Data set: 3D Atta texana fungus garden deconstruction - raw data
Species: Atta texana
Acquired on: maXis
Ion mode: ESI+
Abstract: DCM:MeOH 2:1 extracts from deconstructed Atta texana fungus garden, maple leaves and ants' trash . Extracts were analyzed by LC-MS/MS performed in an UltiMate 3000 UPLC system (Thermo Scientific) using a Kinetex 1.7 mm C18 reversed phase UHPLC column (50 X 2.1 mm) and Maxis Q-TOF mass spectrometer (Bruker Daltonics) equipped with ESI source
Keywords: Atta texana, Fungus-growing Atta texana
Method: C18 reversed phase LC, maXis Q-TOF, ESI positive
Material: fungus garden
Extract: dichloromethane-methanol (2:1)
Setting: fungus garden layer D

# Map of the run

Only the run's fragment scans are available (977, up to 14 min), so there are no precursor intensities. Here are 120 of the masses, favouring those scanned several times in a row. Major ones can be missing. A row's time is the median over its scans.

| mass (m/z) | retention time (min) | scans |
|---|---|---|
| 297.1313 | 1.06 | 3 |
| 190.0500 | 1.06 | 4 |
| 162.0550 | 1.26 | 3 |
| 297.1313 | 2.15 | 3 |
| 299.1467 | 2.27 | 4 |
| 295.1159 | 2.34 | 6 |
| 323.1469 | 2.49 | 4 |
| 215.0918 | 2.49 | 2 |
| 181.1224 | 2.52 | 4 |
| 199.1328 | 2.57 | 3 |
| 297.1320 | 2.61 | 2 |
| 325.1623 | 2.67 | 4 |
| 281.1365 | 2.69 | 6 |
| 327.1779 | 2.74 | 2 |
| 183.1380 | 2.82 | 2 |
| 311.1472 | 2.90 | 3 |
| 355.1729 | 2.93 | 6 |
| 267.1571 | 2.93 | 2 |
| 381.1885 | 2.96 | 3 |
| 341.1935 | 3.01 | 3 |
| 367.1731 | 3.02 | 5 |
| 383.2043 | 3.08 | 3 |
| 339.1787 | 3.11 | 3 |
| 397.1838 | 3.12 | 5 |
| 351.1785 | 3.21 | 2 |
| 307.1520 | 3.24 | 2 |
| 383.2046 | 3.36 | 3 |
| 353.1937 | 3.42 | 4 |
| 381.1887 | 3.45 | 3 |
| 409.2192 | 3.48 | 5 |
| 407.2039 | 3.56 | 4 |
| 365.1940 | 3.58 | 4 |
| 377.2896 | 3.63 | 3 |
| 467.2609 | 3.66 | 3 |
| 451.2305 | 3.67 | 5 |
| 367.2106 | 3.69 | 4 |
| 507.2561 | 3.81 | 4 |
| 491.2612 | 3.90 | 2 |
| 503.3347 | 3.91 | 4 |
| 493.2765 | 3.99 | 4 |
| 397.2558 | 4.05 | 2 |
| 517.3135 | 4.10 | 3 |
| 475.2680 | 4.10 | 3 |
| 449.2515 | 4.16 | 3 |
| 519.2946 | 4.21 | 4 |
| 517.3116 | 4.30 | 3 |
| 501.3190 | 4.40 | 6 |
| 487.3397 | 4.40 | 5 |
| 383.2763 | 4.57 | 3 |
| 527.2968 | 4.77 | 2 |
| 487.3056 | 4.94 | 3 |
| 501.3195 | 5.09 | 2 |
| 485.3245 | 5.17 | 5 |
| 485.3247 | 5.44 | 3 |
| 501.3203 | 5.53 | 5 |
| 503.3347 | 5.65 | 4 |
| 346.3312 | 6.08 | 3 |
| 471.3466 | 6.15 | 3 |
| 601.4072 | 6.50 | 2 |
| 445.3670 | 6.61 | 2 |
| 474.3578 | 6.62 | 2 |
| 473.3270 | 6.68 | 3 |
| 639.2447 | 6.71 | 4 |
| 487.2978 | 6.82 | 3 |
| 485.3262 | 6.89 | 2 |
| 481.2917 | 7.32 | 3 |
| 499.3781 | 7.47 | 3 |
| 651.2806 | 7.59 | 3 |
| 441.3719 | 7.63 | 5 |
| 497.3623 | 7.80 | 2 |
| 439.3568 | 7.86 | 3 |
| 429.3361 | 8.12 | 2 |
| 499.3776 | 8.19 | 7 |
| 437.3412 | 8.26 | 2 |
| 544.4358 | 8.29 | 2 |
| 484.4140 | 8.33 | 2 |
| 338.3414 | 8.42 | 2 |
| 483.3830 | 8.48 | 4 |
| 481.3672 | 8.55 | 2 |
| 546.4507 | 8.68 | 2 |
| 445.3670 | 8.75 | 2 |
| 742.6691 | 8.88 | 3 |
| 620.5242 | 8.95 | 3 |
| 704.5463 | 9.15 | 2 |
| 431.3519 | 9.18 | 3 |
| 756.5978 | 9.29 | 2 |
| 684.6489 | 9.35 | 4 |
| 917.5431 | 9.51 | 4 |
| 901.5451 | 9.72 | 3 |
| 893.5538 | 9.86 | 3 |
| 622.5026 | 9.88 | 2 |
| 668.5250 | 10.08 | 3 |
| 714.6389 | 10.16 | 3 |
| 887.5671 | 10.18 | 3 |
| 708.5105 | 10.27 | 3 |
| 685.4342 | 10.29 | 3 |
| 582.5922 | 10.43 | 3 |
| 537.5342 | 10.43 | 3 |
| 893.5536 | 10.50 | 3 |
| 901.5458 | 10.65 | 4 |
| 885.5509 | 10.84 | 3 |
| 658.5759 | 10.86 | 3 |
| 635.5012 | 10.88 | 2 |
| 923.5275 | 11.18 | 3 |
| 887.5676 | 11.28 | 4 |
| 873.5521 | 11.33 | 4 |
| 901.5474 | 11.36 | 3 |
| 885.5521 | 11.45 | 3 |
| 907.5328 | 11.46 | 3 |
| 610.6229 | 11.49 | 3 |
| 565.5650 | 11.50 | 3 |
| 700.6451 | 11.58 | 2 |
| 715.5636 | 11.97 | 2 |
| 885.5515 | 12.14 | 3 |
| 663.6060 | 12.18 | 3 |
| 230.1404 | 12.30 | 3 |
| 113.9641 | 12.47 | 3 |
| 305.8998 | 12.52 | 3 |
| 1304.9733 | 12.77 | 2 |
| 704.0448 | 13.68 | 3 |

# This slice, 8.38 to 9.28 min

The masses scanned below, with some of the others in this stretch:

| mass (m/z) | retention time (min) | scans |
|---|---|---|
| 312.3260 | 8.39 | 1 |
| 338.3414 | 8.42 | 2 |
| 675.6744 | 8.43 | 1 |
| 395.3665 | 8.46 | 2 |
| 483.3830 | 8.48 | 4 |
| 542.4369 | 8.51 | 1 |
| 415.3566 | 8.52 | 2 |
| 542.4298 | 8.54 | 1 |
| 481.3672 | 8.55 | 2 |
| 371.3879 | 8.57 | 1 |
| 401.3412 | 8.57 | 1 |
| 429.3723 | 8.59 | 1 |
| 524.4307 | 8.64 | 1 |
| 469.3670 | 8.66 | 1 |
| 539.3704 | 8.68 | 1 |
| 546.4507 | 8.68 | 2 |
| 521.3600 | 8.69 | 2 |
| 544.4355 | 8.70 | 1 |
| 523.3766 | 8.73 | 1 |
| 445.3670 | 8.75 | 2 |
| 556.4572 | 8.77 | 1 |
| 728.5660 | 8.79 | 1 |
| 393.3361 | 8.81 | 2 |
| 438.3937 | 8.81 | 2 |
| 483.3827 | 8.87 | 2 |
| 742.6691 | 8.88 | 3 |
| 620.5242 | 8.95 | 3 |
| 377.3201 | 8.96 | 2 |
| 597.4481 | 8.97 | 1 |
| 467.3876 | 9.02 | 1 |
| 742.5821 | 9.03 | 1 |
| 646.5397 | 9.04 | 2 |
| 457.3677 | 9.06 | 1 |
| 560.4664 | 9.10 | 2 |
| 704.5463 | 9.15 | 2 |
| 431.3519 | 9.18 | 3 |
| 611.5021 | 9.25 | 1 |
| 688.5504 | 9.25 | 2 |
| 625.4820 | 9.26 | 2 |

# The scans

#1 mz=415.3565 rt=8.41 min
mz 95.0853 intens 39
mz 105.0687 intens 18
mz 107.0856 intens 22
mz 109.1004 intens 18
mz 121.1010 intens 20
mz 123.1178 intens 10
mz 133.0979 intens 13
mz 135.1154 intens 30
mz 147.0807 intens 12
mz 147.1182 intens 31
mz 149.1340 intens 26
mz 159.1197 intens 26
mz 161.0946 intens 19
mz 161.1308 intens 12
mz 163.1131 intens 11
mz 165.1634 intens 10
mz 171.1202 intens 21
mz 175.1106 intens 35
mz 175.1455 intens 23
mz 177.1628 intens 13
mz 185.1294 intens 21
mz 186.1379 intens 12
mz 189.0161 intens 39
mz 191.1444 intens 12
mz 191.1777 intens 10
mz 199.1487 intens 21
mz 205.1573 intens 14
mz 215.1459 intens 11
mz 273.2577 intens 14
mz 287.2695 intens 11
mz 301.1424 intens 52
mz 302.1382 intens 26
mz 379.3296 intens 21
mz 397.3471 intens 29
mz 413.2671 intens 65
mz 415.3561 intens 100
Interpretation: The ion is C28H47O2+.

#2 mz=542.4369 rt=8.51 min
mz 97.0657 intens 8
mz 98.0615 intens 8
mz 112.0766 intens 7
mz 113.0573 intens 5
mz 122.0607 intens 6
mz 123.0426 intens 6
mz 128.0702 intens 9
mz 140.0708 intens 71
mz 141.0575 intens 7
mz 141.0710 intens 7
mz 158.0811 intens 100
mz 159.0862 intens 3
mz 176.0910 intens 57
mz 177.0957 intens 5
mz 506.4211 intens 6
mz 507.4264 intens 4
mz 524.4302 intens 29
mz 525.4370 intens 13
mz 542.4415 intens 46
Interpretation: By mass alone: 158.0811 C7H12NO3+, 140.0708 C7H10NO2+, 122.0607 C7H8NO+.

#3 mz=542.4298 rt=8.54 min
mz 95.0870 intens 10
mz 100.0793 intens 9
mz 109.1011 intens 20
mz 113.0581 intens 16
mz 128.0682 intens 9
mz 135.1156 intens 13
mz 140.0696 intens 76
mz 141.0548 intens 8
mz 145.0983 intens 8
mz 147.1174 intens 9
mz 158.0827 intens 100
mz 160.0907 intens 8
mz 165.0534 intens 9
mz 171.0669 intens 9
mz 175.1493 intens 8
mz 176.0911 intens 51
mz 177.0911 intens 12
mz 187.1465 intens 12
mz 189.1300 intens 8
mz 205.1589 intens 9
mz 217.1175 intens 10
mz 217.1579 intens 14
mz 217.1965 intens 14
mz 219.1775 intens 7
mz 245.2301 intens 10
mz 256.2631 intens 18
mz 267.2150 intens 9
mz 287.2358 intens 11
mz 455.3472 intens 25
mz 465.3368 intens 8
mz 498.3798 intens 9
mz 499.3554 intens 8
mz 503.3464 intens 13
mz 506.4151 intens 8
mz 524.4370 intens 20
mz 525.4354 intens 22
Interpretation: By mass alone: 147.1174 C11H15+, 141.0548 C7H9O3+, 109.1011 C8H13+.

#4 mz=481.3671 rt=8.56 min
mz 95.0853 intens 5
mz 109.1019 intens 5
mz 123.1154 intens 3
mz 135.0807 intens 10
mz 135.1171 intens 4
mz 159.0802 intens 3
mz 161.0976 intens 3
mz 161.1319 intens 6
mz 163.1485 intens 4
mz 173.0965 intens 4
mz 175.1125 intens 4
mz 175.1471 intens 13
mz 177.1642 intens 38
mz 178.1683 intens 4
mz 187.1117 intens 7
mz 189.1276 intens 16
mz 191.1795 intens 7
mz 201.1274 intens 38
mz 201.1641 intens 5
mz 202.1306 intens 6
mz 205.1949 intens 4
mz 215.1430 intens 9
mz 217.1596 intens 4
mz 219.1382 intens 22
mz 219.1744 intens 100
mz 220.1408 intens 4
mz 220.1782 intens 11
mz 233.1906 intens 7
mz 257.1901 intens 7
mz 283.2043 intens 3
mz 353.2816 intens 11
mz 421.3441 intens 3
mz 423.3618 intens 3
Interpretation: C32H49O3+; most likely C32H48O3 as [M+H]+. No structure assigned.
Fragment ions:
257.1901 C18H25O+
233.1906 C16H25O+
219.1744 C15H23O+
219.1382 C14H19O2+
215.1430 C15H19O+
205.1949 C15H25+
201.1641 C15H21+
201.1274 C14H17O+
191.1795 C14H23+
189.1276 C13H17O+
187.1117 C13H15O+
177.1642 C13H21+
175.1471 C13H19+
175.1125 C12H15O+
173.0965 C12H13O+
163.1485 C12H19+
161.1319 C12H17+
135.0807 C9H11O+
109.1019 C8H13+
95.0853 C7H11+

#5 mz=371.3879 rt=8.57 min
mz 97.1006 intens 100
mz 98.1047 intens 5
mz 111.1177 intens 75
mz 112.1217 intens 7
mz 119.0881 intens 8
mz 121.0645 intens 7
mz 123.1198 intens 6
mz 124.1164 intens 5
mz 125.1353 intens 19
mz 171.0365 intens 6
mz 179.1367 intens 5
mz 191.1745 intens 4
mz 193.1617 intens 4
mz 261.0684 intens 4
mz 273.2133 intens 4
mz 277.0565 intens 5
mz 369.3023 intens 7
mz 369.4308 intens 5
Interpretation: Best ion formula, uncertain: C24H51O2+. This scan alone may not settle the call.
Fragment ions:
111.1177 C8H15+
97.1006 C7H13+

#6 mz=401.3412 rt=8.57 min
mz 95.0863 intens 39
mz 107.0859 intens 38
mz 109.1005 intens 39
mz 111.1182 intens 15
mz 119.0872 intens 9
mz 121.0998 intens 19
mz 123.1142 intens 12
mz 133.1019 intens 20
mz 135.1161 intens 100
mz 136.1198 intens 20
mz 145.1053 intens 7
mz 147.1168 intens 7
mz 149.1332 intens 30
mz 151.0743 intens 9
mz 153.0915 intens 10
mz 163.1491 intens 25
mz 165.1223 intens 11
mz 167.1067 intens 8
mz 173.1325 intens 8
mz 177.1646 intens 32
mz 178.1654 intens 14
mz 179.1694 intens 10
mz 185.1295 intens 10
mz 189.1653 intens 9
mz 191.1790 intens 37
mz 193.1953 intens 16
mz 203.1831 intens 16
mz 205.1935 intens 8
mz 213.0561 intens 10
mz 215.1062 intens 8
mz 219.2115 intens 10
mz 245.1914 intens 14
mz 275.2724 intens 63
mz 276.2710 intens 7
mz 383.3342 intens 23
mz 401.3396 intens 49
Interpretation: C27H45O2+; most likely C27H44O2 as [M+H]+. No structure assigned.
Fragment ions:
401.3396 C27H45O2+ precursor
275.2724 C20H35+ loss of C7H10O2
219.2115 C16H27+ loss of C11H18O2
193.1953 C14H25+
191.1790 C14H23+
177.1646 C13H21+
173.1325 C13H17+
167.1067 C10H15O2+
153.0915 C9H13O2+
151.0743 C9H11O2+
149.1332 C11H17+
147.1168 C11H15+
135.1161 C10H15+
109.1005 C8H13+
107.0859 C8H11+
95.0863 C7H11+

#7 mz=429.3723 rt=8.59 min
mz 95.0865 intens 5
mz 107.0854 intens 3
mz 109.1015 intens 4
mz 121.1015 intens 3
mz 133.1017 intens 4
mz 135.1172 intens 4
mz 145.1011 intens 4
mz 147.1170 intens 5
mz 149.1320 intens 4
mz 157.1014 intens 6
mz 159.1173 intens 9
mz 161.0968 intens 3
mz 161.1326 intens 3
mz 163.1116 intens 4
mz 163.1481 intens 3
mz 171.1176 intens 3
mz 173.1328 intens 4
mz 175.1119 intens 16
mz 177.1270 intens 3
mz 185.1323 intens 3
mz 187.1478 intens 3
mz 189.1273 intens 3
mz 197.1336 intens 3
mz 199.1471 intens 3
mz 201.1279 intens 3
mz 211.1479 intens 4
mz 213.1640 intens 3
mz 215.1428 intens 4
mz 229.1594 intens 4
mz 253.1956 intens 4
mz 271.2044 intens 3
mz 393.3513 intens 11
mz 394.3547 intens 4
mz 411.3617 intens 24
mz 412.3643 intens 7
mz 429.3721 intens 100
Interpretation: Tentatively CCC(CCC(C)C1CCC2C3C(=O)C=C4CC(O)CCC4(C)C3CCC12C)C(C)C or a related isomer (C29H48O2, [M+H]+). Likely class: Steroids and steroid derivatives.
Structure candidates for C29H48O2 [M+H]+, most likely first:
CCC(CCC(C)C1CCC2C3C(=O)C=C4CC(O)CCC4(C)C3CCC12C)C(C)C 0.35
CCC(CCC(C)C1CCC2C3C(C=O)=C4CC(O)CCC4(C)C3CCC12C)C(C)C 0.07
Stigmastane-3,6-dione, CCC(CCC(C)C1CCC2C3CC(=O)C4CC(=O)CCC4(C)C3CCC12C)C(C)C 0.05
other 0.53
Fragment ions:
429.3721 C29H49O2+ precursor
411.3617 C29H47O+ loss of H2O
393.3513 C29H45+ loss of 2 H2O
271.2044 C19H27O+ loss of C10H22O
229.1594 C16H21O+
215.1428 C15H19O+
213.1640 C16H21+
211.1479 C16H19+
201.1279 C14H17O+
199.1471 C15H19+
189.1273 C13H17O+
187.1478 C14H19+
185.1323 C14H17+
177.1270 C12H17O+
175.1119 C12H15O+
173.1328 C13H17+
171.1176 C13H15+
163.1481 C12H19+
163.1116 C11H15O+
161.1326 C12H17+
161.0968 C11H13O+
159.1173 C12H15+
157.1014 C12H13+
149.1320 C11H17+
147.1170 C11H15+
145.1011 C11H13+
135.1172 C10H15+
121.1015 C9H13+
109.1015 C8H13+
107.0854 C8H11+

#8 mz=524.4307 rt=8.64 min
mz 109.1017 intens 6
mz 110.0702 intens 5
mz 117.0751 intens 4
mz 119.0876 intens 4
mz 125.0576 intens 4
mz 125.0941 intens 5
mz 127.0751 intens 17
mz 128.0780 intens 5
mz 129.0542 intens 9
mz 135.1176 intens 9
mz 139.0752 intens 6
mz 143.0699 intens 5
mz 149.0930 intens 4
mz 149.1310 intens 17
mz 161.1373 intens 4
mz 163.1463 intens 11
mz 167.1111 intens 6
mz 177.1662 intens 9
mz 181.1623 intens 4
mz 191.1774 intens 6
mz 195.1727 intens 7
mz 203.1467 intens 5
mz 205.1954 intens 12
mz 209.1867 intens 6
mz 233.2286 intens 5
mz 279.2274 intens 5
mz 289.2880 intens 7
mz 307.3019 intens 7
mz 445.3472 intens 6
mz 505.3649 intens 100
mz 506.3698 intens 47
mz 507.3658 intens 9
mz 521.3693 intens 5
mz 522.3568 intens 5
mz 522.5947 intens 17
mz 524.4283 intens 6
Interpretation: Best ion formula, uncertain: C31H58NO5+. Much of the strong signal is not assigned to this ion.

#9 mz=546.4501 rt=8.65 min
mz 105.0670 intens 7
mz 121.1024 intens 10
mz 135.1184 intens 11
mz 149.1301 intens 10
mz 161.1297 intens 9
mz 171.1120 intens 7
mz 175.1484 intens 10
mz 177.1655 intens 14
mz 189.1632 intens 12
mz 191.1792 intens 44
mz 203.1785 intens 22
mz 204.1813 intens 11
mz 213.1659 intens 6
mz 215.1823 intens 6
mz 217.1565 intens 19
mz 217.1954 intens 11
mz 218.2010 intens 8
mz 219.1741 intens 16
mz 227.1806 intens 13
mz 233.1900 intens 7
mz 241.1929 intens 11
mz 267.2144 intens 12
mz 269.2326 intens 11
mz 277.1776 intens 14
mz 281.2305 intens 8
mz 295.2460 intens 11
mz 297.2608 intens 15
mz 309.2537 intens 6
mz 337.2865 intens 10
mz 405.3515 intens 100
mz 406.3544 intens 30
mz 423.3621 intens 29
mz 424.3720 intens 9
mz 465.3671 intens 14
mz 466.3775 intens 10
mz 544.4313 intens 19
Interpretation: C34H60NO4+; most likely C34H56O4 as [M+NH4]+. No structure assigned. Much of the strong signal is not assigned to this ion.

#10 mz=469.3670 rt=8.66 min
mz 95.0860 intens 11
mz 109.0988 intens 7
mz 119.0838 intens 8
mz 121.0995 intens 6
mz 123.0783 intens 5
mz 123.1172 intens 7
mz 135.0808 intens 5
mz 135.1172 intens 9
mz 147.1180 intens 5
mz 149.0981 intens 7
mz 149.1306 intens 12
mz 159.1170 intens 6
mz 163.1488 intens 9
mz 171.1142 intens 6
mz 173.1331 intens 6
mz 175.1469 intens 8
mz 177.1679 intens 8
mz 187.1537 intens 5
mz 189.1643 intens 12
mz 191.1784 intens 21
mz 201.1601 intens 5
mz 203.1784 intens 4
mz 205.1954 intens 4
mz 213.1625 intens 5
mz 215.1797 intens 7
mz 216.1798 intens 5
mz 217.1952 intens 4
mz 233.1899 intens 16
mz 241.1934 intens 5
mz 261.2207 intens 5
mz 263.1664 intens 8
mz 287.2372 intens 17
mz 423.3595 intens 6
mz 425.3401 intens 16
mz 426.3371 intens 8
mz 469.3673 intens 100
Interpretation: C31H49O3+; most likely C31H48O3 as [M+H]+. No structure assigned. Likely class: Prenol lipids.
Fragment ions:
469.3673 C31H49O3+ precursor
425.3401 C29H45O2+ loss of C2H4O
287.2372 C20H31O+ loss of C11H18O2
261.2207 C18H29O+
233.1899 C16H25O+
217.1952 C16H25+
215.1797 C16H23+
213.1625 C16H21+
205.1954 C15H25+
203.1784 C15H23+
191.1784 C14H23+
189.1643 C14H21+
173.1331 C13H17+
163.1488 C12H19+
159.1170 C12H15+
135.1172 C10H15+
135.0808 C9H11O+
123.1172 C9H15+
95.0860 C7H11+

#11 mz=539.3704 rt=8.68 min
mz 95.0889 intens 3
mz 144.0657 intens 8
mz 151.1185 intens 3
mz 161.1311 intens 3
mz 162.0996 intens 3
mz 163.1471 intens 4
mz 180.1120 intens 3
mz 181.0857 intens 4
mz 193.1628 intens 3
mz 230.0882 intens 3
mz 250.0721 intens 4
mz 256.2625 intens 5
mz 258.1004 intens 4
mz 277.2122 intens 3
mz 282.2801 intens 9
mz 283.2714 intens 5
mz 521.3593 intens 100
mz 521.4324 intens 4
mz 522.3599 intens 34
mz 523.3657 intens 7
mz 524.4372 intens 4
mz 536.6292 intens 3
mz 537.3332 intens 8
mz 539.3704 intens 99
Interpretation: Best ion formula, uncertain: C32H52NaO5+. Another ion of the same compound would help confirm this.
Fragment ions:
539.3704 C32H52NaO5+ precursor
521.3593 C32H50NaO4+ loss of H2O
181.0857 C10H13O3+

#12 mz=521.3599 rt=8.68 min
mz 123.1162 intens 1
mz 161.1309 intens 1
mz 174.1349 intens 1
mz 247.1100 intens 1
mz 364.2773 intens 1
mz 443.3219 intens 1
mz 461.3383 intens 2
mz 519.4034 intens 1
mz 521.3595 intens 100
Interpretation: Best ion formula, uncertain: C32H50NaO4+.
Fragment ions:
521.3595 C32H50NaO4+ precursor
461.3383 C30H46NaO2+ loss of C2H4O2
364.2773 C26H36O+•
247.1100 C16H16NaO+
123.1162 C9H15+

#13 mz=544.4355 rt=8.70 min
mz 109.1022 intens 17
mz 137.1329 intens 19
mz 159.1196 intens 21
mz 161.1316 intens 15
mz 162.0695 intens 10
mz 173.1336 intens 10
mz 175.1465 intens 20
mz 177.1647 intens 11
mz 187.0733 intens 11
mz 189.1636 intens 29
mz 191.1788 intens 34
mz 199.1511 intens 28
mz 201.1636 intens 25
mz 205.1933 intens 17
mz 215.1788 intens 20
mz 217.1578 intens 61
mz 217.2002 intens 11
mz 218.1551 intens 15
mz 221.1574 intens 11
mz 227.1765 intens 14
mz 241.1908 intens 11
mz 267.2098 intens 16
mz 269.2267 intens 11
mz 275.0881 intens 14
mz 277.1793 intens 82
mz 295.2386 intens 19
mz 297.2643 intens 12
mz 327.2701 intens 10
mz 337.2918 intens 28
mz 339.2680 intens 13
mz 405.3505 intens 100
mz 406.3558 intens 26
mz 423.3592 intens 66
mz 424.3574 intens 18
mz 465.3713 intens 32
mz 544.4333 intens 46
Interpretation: Best ion formula, uncertain: C34H58NO4+. This scan alone may not settle the call.

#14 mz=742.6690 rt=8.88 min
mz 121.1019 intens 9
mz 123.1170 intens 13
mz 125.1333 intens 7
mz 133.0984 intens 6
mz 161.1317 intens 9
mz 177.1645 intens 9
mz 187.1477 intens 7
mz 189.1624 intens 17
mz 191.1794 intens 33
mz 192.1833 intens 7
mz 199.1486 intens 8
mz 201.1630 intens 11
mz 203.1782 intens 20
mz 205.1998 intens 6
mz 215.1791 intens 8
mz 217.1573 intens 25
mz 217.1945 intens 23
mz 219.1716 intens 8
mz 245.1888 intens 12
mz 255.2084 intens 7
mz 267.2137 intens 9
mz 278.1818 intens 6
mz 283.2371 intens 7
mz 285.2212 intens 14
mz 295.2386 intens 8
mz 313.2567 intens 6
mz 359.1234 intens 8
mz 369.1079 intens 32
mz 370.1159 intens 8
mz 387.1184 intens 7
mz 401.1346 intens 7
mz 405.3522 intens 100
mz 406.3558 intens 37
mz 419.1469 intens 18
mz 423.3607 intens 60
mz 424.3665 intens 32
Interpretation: C48H88NO4+; most likely C48H84O4 as [M+NH4]+. No structure assigned.
Fragment ions:
405.3522 C30H45+
285.2212 C20H29O+
245.1888 C17H25O+
217.1945 C16H25+
217.1573 C15H21O+
215.1791 C16H23+
203.1782 C15H23+
201.1630 C15H21+
199.1486 C15H19+
191.1794 C14H23+
187.1477 C14H19+
177.1645 C13H21+
161.1317 C12H17+
125.1333 C9H17+
123.1170 C9H15+
121.1019 C9H13+

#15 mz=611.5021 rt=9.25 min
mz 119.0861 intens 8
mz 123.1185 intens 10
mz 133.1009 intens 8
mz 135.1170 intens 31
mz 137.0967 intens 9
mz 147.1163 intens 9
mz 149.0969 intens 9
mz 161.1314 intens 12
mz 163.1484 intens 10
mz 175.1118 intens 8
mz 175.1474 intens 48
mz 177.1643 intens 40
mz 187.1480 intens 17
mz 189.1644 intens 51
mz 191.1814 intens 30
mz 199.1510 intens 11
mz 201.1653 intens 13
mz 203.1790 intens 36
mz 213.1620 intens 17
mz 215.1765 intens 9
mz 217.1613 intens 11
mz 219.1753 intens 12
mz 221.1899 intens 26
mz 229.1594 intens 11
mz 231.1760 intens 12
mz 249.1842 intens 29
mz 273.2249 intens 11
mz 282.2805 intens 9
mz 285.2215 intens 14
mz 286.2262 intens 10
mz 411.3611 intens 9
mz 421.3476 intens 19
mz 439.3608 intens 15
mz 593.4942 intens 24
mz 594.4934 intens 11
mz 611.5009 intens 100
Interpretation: The ion is C40H67O4+.
Fragment ions:
611.5009 C40H67O4+ precursor
593.4942 C40H65O3+ loss of H2O
421.3476 C30H45O+ loss of C10H22O3
411.3611 C29H47O+
285.2215 C20H29O+
249.1842 C16H25O2+
229.1594 C16H21O+
221.1899 C15H25O+
219.1753 C15H23O+
203.1790 C15H23+
189.1644 C14H21+
187.1480 C14H19+
177.1643 C13H21+
175.1474 C13H19+
175.1118 C12H15O+
163.1484 C12H19+
161.1314 C12H17+
149.0969 C10H13O+
147.1163 C11H15+
137.0967 C9H13O+
135.1170 C10H15+
119.0861 C9H11+

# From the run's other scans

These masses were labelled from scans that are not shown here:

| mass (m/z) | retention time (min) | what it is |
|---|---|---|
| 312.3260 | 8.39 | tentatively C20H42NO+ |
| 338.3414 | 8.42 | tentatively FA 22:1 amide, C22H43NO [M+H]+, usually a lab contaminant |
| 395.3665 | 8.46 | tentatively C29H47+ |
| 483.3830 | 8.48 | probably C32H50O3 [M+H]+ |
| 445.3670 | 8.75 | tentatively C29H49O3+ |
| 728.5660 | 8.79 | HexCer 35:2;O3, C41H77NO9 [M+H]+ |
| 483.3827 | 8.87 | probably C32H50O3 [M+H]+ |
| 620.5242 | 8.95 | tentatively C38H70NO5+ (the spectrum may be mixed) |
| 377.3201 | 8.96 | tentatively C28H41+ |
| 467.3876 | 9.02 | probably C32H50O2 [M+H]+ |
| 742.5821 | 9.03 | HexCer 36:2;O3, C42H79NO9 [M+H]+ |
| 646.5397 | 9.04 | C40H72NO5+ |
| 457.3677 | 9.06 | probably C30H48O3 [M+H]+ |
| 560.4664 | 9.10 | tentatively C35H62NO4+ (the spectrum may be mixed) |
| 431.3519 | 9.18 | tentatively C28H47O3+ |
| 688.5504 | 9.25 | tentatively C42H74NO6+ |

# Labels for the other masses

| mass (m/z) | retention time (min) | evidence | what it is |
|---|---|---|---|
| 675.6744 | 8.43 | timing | probably [2M+H]+ of the molecule that gives 338.3414 (tentatively FA 22:1 amide), usually a lab contaminant |
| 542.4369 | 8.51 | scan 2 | unlabelled |
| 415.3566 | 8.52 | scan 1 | probably C28H47O2+ |
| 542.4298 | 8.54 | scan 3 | unlabelled |
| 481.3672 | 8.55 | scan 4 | probably C32H48O3 [M+H]+ |
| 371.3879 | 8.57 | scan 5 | tentatively C24H51O2+ |
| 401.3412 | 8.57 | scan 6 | probably C27H44O2 [M+H]+ |
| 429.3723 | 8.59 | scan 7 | tentatively CCC(CCC(C)C1CCC2C3C(=O)C=C4CC(O)CCC4(C)C3CCC12C)C(C)C or an isomer, C29H48O2 [M+H]+ |
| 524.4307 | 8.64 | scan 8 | tentatively C31H58NO5+ (the spectrum may be mixed) |
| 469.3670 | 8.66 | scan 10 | probably C31H48O3 [M+H]+ |
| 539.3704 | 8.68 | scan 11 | tentatively C32H52NaO5+ |
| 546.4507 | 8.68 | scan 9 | probably C34H56O4 [M+NH4]+ (the spectrum may be mixed) |
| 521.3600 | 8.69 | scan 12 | tentatively C32H50NaO4+ |
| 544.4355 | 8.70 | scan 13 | tentatively C34H58NO4+ |
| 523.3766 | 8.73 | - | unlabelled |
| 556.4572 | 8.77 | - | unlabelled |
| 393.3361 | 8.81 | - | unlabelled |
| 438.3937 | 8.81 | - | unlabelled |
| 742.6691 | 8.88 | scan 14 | probably C48H84O4 [M+NH4]+ |
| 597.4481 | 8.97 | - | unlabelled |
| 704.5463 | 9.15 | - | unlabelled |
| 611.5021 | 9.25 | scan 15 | C40H67O4+ |
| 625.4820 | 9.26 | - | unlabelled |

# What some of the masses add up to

- At 8.42 min, 2 masses probably come from one molecule, tentatively FA 22:1 amide (C22H43NO), usually a lab contaminant: 338.3414 [M+H]+ and 675.6744 [2M+H]+.